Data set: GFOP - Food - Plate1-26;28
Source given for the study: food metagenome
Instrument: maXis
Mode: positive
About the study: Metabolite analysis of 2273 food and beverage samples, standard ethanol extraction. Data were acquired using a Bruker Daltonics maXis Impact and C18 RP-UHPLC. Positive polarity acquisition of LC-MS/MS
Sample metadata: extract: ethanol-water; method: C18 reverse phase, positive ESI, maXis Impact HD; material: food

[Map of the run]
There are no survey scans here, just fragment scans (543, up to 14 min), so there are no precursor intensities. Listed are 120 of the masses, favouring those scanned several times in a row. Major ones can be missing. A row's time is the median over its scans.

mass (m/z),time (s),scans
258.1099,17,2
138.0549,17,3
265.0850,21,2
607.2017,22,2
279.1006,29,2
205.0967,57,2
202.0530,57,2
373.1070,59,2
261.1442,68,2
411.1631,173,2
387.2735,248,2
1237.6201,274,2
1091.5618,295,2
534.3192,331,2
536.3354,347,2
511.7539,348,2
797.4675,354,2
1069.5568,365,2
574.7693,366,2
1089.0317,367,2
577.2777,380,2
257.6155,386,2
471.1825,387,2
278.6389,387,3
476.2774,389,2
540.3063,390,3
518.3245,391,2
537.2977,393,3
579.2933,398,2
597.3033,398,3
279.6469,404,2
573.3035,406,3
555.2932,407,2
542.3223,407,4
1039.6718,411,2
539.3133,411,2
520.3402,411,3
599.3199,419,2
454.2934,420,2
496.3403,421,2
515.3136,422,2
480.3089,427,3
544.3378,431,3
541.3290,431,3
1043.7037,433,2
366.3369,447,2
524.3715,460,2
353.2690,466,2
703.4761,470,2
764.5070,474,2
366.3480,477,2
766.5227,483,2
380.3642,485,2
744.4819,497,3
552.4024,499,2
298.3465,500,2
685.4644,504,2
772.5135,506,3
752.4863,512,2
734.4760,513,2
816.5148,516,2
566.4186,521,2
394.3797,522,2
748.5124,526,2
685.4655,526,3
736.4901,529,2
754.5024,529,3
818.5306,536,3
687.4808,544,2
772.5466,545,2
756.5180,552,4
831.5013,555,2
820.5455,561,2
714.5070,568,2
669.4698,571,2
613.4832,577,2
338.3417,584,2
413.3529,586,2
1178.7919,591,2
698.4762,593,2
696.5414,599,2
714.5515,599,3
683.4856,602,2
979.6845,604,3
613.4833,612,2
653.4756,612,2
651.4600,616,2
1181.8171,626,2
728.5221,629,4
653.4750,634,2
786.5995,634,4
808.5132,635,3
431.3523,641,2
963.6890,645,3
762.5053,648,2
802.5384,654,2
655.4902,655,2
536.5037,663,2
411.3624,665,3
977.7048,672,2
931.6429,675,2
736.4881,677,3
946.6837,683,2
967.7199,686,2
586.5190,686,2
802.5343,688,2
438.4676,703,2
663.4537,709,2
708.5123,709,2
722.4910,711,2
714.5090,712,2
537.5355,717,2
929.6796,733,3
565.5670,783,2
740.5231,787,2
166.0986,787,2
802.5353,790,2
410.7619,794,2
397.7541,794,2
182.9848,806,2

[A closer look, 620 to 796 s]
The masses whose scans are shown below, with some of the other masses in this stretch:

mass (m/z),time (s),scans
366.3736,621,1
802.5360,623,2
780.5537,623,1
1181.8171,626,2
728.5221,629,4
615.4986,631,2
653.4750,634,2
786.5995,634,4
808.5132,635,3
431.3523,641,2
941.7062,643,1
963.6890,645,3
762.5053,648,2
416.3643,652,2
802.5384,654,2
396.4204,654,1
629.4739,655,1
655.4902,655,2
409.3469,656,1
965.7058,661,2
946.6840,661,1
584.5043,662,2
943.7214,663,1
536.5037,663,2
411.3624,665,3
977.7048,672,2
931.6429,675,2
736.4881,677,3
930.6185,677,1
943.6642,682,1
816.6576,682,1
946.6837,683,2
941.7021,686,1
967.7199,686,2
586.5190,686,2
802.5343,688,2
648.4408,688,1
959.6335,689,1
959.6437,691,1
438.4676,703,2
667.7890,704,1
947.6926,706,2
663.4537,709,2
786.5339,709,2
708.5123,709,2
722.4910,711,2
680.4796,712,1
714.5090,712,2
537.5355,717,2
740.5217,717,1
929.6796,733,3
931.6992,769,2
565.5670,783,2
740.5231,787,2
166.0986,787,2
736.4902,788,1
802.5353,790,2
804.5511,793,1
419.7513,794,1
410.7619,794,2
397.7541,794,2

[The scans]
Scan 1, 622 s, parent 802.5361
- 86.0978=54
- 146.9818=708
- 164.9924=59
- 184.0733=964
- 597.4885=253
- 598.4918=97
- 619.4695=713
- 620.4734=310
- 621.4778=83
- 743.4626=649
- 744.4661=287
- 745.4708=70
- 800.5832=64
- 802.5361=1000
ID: The ion is C44H78NNaO8P+.
Fragment ions: 802.5361: C44H78NNaO8P+ (precursor); 743.4626: C41H69NaO8P+ (C3H9N lost); 164.9924: C2H7NaO5P+; 146.9818: C2H5NaO4P+

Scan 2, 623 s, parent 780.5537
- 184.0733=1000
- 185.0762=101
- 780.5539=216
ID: phosphatidylcholine; PC 36:5; C44H78NO8P; [M+H]+. Only the total of carbons and double bonds is known.
Fragment ions: 780.5539: C44H79NO8P+ (precursor); 184.0733: C5H15NO4P+

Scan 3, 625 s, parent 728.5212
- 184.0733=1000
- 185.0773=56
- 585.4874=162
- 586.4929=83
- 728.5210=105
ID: Fragments are those of a phosphatidylcholine. Mass fits PC 32:3, C40H74NO8P, as [M+H]+. Sum composition; the individual chains are not resolved.
Fragment ions: 728.5210: C40H75NO8P+ (precursor); 585.4874: C38H65O4+; 184.0733: C5H15NO4P+

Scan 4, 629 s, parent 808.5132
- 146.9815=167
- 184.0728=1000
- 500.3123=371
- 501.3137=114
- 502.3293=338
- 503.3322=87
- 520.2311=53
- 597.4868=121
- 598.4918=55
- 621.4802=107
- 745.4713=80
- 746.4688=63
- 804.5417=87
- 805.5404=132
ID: A weak lead: PC 36:7;O2, C44H74NO10P, [M+H]+.
Fragment ions: 520.2311: C23H39NO10P+; 502.3293: C26H49NO6P+; 184.0728: C5H15NO4P+

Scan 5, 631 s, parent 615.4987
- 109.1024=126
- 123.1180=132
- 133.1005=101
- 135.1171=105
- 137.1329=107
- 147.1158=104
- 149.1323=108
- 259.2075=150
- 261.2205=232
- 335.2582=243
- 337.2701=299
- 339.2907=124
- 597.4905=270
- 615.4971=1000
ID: The ion is C39H67O5+.
Fragment ions: 615.4971: C39H67O5+ (precursor); 597.4905: C39H65O4+ (H2O lost); 339.2907: C21H39O3+; 335.2582: C21H35O3+; 261.2205: C18H29O+; 259.2075: C18H27O+; 149.1323: C11H17+; 137.1329: C10H17+; 135.1171: C10H15+; 133.1005: C10H13+; 123.1180: C9H15+

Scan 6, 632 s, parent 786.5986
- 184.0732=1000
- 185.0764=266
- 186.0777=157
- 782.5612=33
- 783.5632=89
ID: Lipid: PC 36:2 (C44H84NO8P, [M+H]+).
Fragment ions: 184.0732: C5H15NO4P+

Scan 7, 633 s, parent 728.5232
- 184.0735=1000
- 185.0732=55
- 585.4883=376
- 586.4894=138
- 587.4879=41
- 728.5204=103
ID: PC 32:3, C40H74NO8P, [M+H]+; phosphatidylcholine by its class-specific fragments. Sum composition; the individual chains are not resolved.
Fragment ions: 728.5204: C40H75NO8P+ (precursor); 585.4883: C38H65O4+; 184.0735: C5H15NO4P+

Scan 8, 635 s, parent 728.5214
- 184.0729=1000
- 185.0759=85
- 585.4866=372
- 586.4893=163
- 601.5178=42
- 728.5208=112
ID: [M+H]+ of PC 32:3, C40H74NO8P (rule-based lipid annotation).
Fragment ions: 728.5208: C40H75NO8P+ (precursor); 601.5178: C39H69O4+; 585.4866: C38H65O4+; 184.0729: C5H15NO4P+

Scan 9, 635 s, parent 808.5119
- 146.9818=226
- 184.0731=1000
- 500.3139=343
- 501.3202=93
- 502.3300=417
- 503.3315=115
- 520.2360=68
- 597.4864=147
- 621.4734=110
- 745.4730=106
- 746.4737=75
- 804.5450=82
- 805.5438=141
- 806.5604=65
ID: A weak lead: PC 36:7;O2, C44H74NO10P, [M+H]+.
Fragment ions: 746.4737: C42H69NO8P+ (C2H6O2 lost); 621.4734: C37H65O7+; 502.3300: C26H49NO6P+; 500.3139: C26H47NO6P+; 184.0731: C5H15NO4P+

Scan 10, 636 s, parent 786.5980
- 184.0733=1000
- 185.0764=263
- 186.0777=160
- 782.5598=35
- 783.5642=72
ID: phosphatidylcholine; PC 36:2; C44H84NO8P; [M+H]+.
Fragment ions: 184.0733: C5H15NO4P+

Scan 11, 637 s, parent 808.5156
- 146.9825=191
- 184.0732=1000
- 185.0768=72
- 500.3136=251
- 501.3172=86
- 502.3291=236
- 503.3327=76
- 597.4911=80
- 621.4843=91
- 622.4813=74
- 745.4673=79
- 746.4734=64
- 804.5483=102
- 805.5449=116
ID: A weak lead: PC 36:7;O2, C44H74NO10P, [M+H]+.
Fragment ions: 746.4734: C42H69NO8P+ (C2H6O2 lost); 621.4843: C34H70O7P+; 502.3291: C26H49NO6P+; 500.3136: C26H47NO6P+; 184.0732: C5H15NO4P+

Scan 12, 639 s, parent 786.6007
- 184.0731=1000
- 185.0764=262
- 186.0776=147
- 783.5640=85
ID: phosphatidylcholine; PC 36:2; C44H84NO8P; [M+H]+. Sum composition; the individual chains are not resolved.
Fragment ions: 184.0731: C5H15NO4P+

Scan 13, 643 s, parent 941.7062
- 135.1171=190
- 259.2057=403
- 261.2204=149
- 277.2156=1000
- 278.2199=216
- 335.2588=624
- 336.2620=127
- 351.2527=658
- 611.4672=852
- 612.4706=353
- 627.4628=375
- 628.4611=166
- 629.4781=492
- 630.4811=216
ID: Fragments with one fitting formula: 135.1171 C10H15+.

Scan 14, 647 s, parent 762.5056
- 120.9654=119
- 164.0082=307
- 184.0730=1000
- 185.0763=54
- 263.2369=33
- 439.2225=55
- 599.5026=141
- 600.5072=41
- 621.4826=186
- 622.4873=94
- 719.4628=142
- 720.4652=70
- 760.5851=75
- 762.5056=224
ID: The ion is C41H74NNaO8P+.
Fragment ions: 762.5056: C41H74NNaO8P+ (precursor); 719.4628: C39H69NaO8P+ (C2H5N lost); 439.2225: C21H37NaO6P+; 164.0082: C2H8NNaO4P+

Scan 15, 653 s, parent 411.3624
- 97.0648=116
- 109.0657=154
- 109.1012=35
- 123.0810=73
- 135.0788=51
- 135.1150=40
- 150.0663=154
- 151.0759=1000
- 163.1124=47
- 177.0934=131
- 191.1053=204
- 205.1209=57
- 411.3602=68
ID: Ion formula probably C29H47O+. This ion alone may not settle the call. Some main peaks are unassigned, so the spectrum may be mixed.

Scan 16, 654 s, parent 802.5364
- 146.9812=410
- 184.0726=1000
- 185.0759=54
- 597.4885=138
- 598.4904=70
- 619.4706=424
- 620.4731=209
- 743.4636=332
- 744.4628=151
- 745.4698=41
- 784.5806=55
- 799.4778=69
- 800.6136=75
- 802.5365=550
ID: The ion is C44H78NNaO8P+. Likely class: Glycerophospholipids.
Fragment ions: 802.5365: C44H78NNaO8P+ (precursor); 743.4636: C41H69NaO8P+ (C3H9N lost); 146.9812: C2H5NaO4P+

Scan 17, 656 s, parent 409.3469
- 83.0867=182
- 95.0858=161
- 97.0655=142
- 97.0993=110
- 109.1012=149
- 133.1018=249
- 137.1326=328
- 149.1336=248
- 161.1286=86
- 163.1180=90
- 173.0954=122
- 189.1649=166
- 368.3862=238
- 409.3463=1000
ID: Ion formula probably C29H45O+.
Ranked candidates for C29H44O [M+H]+: C=C(C)C(C=CC(C)C1CCC2C3CCC4=CC(=O)CCC4(C)C3CCC12C)CC 13%; CC(=CO)C(C)(C)C#CC(C)C1CCC2C3=CCC4CCCCC4(C)C3CCC21C 6%; CC(C)=CCC(C)=CCCC(C)=CCCC(C)=CCCC(C)=CCCc1ccoc1 3%; not listed 78%
Fragment ions: 409.3463: C29H45O+ (precursor); 189.1649: C14H21+; 149.1336: C11H17+; 137.1326: C10H17+; 133.1018: C10H13+; 109.1012: C8H13+; 97.0655: C6H9O+; 95.0858: C7H11+

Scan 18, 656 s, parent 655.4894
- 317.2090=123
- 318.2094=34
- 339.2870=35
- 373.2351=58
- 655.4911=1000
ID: Ion formula probably C39H68NaO6+.
Fragment ions: 655.4911: C39H68NaO6+ (precursor); 373.2351: C21H34NaO4+; 339.2870: C19H40NaO3+; 317.2090: C18H30NaO3+

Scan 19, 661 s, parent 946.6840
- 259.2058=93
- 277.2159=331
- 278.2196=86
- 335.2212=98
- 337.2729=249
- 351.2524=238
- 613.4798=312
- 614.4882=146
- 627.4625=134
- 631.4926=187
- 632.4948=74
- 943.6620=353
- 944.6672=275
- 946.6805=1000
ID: No confident match or formula.

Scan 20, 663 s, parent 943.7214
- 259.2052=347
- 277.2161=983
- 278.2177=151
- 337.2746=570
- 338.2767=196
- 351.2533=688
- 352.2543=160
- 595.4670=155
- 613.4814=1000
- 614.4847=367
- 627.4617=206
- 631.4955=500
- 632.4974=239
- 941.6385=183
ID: Unknown.

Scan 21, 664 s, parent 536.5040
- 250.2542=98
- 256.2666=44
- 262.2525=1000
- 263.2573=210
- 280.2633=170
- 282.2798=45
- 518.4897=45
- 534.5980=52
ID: A weak lead: Cer 34:2;O2, C34H65NO3, [M+H]+.
Fragment ions: 282.2798: C18H36NO+; 280.2633: C18H34NO+; 262.2525: C18H32N+; 250.2542: C17H32N+

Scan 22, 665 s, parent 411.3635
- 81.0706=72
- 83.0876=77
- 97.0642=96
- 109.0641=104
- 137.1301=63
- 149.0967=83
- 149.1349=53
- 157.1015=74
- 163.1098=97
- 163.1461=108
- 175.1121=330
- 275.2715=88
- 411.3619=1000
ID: The ion is C29H47O+. This scan alone may not settle the call.
Ranked candidates for C29H46O [M+H]+: Stigmasta-4,6-dien-3-one, CCC(CCC(C)C1CCC2C3C=CC4=CC(=O)CCC4(C)C3CCC12C)C(C)C 32%; Stigmasta-3,5-dien-7-one, CCC(CCC(C)C1CCC2C3C(=O)C=C4C=CCCC4(C)C3CCC12C)C(C)C 5%; not listed 63%
Fragment ions: 411.3619: C29H47O+ (precursor); 175.1121: C12H15O+; 157.1015: C12H13+; 149.0967: C10H13O+; 109.0641: C7H9O+; 97.0642: C6H9O+; 81.0706: C6H9+

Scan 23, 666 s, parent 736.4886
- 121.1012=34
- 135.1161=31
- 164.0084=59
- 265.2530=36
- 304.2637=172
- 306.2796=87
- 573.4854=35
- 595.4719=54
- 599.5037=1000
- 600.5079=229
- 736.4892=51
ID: C39H72NNaO8P+; most likely C39H72NO8P as [M+Na]+. No structure assigned.
Fragment ions: 736.4892: C39H72NNaO8P+ (precursor); 599.5037: C37H68NaO4+; 306.2796: C20H36NO+; 304.2637: C20H34NO+; 164.0084: C2H8NNaO4P+

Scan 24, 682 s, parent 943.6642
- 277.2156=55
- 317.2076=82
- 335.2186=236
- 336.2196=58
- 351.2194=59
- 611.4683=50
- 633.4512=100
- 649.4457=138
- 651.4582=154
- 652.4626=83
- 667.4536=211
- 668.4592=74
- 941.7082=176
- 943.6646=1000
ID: Unknown.

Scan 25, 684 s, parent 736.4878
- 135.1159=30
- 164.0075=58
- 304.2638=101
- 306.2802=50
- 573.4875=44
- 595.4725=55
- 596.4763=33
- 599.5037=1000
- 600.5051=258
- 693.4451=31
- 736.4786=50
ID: C39H72NNaO8P+; most likely C39H72NO8P as [M+Na]+. No structure assigned.
Fragment ions: 599.5037: C37H68NaO4+; 306.2802: C20H36NO+; 304.2638: C20H34NO+

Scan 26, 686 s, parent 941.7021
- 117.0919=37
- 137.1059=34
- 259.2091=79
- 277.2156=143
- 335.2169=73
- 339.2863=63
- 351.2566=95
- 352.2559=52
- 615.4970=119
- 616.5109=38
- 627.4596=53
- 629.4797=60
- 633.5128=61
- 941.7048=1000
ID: Fragments with one fitting formula: 117.0919 C6H13O2+.

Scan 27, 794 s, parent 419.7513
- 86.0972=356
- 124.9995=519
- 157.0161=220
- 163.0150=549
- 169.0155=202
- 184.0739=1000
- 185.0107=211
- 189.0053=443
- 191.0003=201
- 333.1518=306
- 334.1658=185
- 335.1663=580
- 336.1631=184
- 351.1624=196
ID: Fragments with one fitting formula: 86.0972 C5H12N+.

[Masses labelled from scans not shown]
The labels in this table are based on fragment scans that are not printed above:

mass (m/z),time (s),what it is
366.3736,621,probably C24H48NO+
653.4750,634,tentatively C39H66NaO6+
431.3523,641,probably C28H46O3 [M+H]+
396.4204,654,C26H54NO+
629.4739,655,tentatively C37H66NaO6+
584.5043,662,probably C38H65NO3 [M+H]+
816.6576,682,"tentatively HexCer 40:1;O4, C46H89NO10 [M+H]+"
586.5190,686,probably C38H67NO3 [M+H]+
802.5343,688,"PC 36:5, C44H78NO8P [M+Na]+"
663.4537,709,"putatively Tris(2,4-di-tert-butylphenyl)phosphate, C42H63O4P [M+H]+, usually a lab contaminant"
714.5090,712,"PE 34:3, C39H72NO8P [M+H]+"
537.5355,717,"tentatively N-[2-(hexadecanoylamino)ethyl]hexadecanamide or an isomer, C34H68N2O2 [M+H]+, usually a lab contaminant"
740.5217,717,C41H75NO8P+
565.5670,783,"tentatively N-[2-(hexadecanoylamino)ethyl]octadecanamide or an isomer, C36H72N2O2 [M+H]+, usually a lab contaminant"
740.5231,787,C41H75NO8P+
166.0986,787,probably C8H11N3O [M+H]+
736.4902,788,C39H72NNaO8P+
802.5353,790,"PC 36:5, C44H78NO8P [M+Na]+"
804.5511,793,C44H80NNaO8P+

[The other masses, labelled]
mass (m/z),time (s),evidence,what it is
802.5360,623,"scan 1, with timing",probably [M+Na]+ of the molecule that gives 780.5537 (PC 36:5)
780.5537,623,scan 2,"PC 36:5, C44H78NO8P [M+H]+"
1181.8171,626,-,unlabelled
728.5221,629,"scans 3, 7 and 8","PC 32:3, C40H74NO8P [M+H]+"
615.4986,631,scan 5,C39H67O5+
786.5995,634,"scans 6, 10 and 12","PC 36:2, C44H84NO8P [M+H]+"
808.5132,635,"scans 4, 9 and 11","tentatively PC 36:7;O2, C44H74NO10P [M+H]+"
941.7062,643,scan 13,unlabelled
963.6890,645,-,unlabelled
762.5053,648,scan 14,C41H74NNaO8P+
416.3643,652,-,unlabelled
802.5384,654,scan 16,C44H78NNaO8P+
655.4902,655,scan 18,tentatively C39H68NaO6+
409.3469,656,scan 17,tentatively C29H45O+
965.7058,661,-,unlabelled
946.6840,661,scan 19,unlabelled
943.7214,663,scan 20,unlabelled
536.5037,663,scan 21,"tentatively Cer 34:2;O2, C34H65NO3 [M+H]+"
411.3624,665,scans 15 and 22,tentatively C29H47O+ (the spectrum may be mixed)
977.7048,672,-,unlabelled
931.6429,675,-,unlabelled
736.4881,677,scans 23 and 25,probably C39H72NO8P [M+Na]+
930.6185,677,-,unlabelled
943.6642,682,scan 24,unlabelled
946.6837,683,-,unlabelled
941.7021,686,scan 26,unlabelled
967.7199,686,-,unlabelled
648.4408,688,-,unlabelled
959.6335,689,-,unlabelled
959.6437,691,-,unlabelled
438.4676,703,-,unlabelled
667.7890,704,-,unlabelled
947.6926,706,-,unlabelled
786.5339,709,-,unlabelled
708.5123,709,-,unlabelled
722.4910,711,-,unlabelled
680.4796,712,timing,"probably [M+NH4]+ of the molecule that gives 663.4537 (putatively Tris(2,4-di-tert-butylphenyl)phosphate), usually a lab contaminant"
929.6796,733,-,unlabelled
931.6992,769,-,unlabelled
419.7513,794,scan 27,unlabelled
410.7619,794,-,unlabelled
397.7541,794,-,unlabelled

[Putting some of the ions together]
- At 623 s, 2 masses probably come from one molecule, PC 36:5 (C44H78NO8P): 780.5537 [M+H]+ and 802.5360 [M+Na]+.
- At 709 s, 2 masses probably come from one molecule, putatively Tris(2,4-di-tert-butylphenyl)phosphate (C42H63O4P), usually a lab contaminant: 663.4537 [M+H]+ and 680.4796 [M+NH4]+.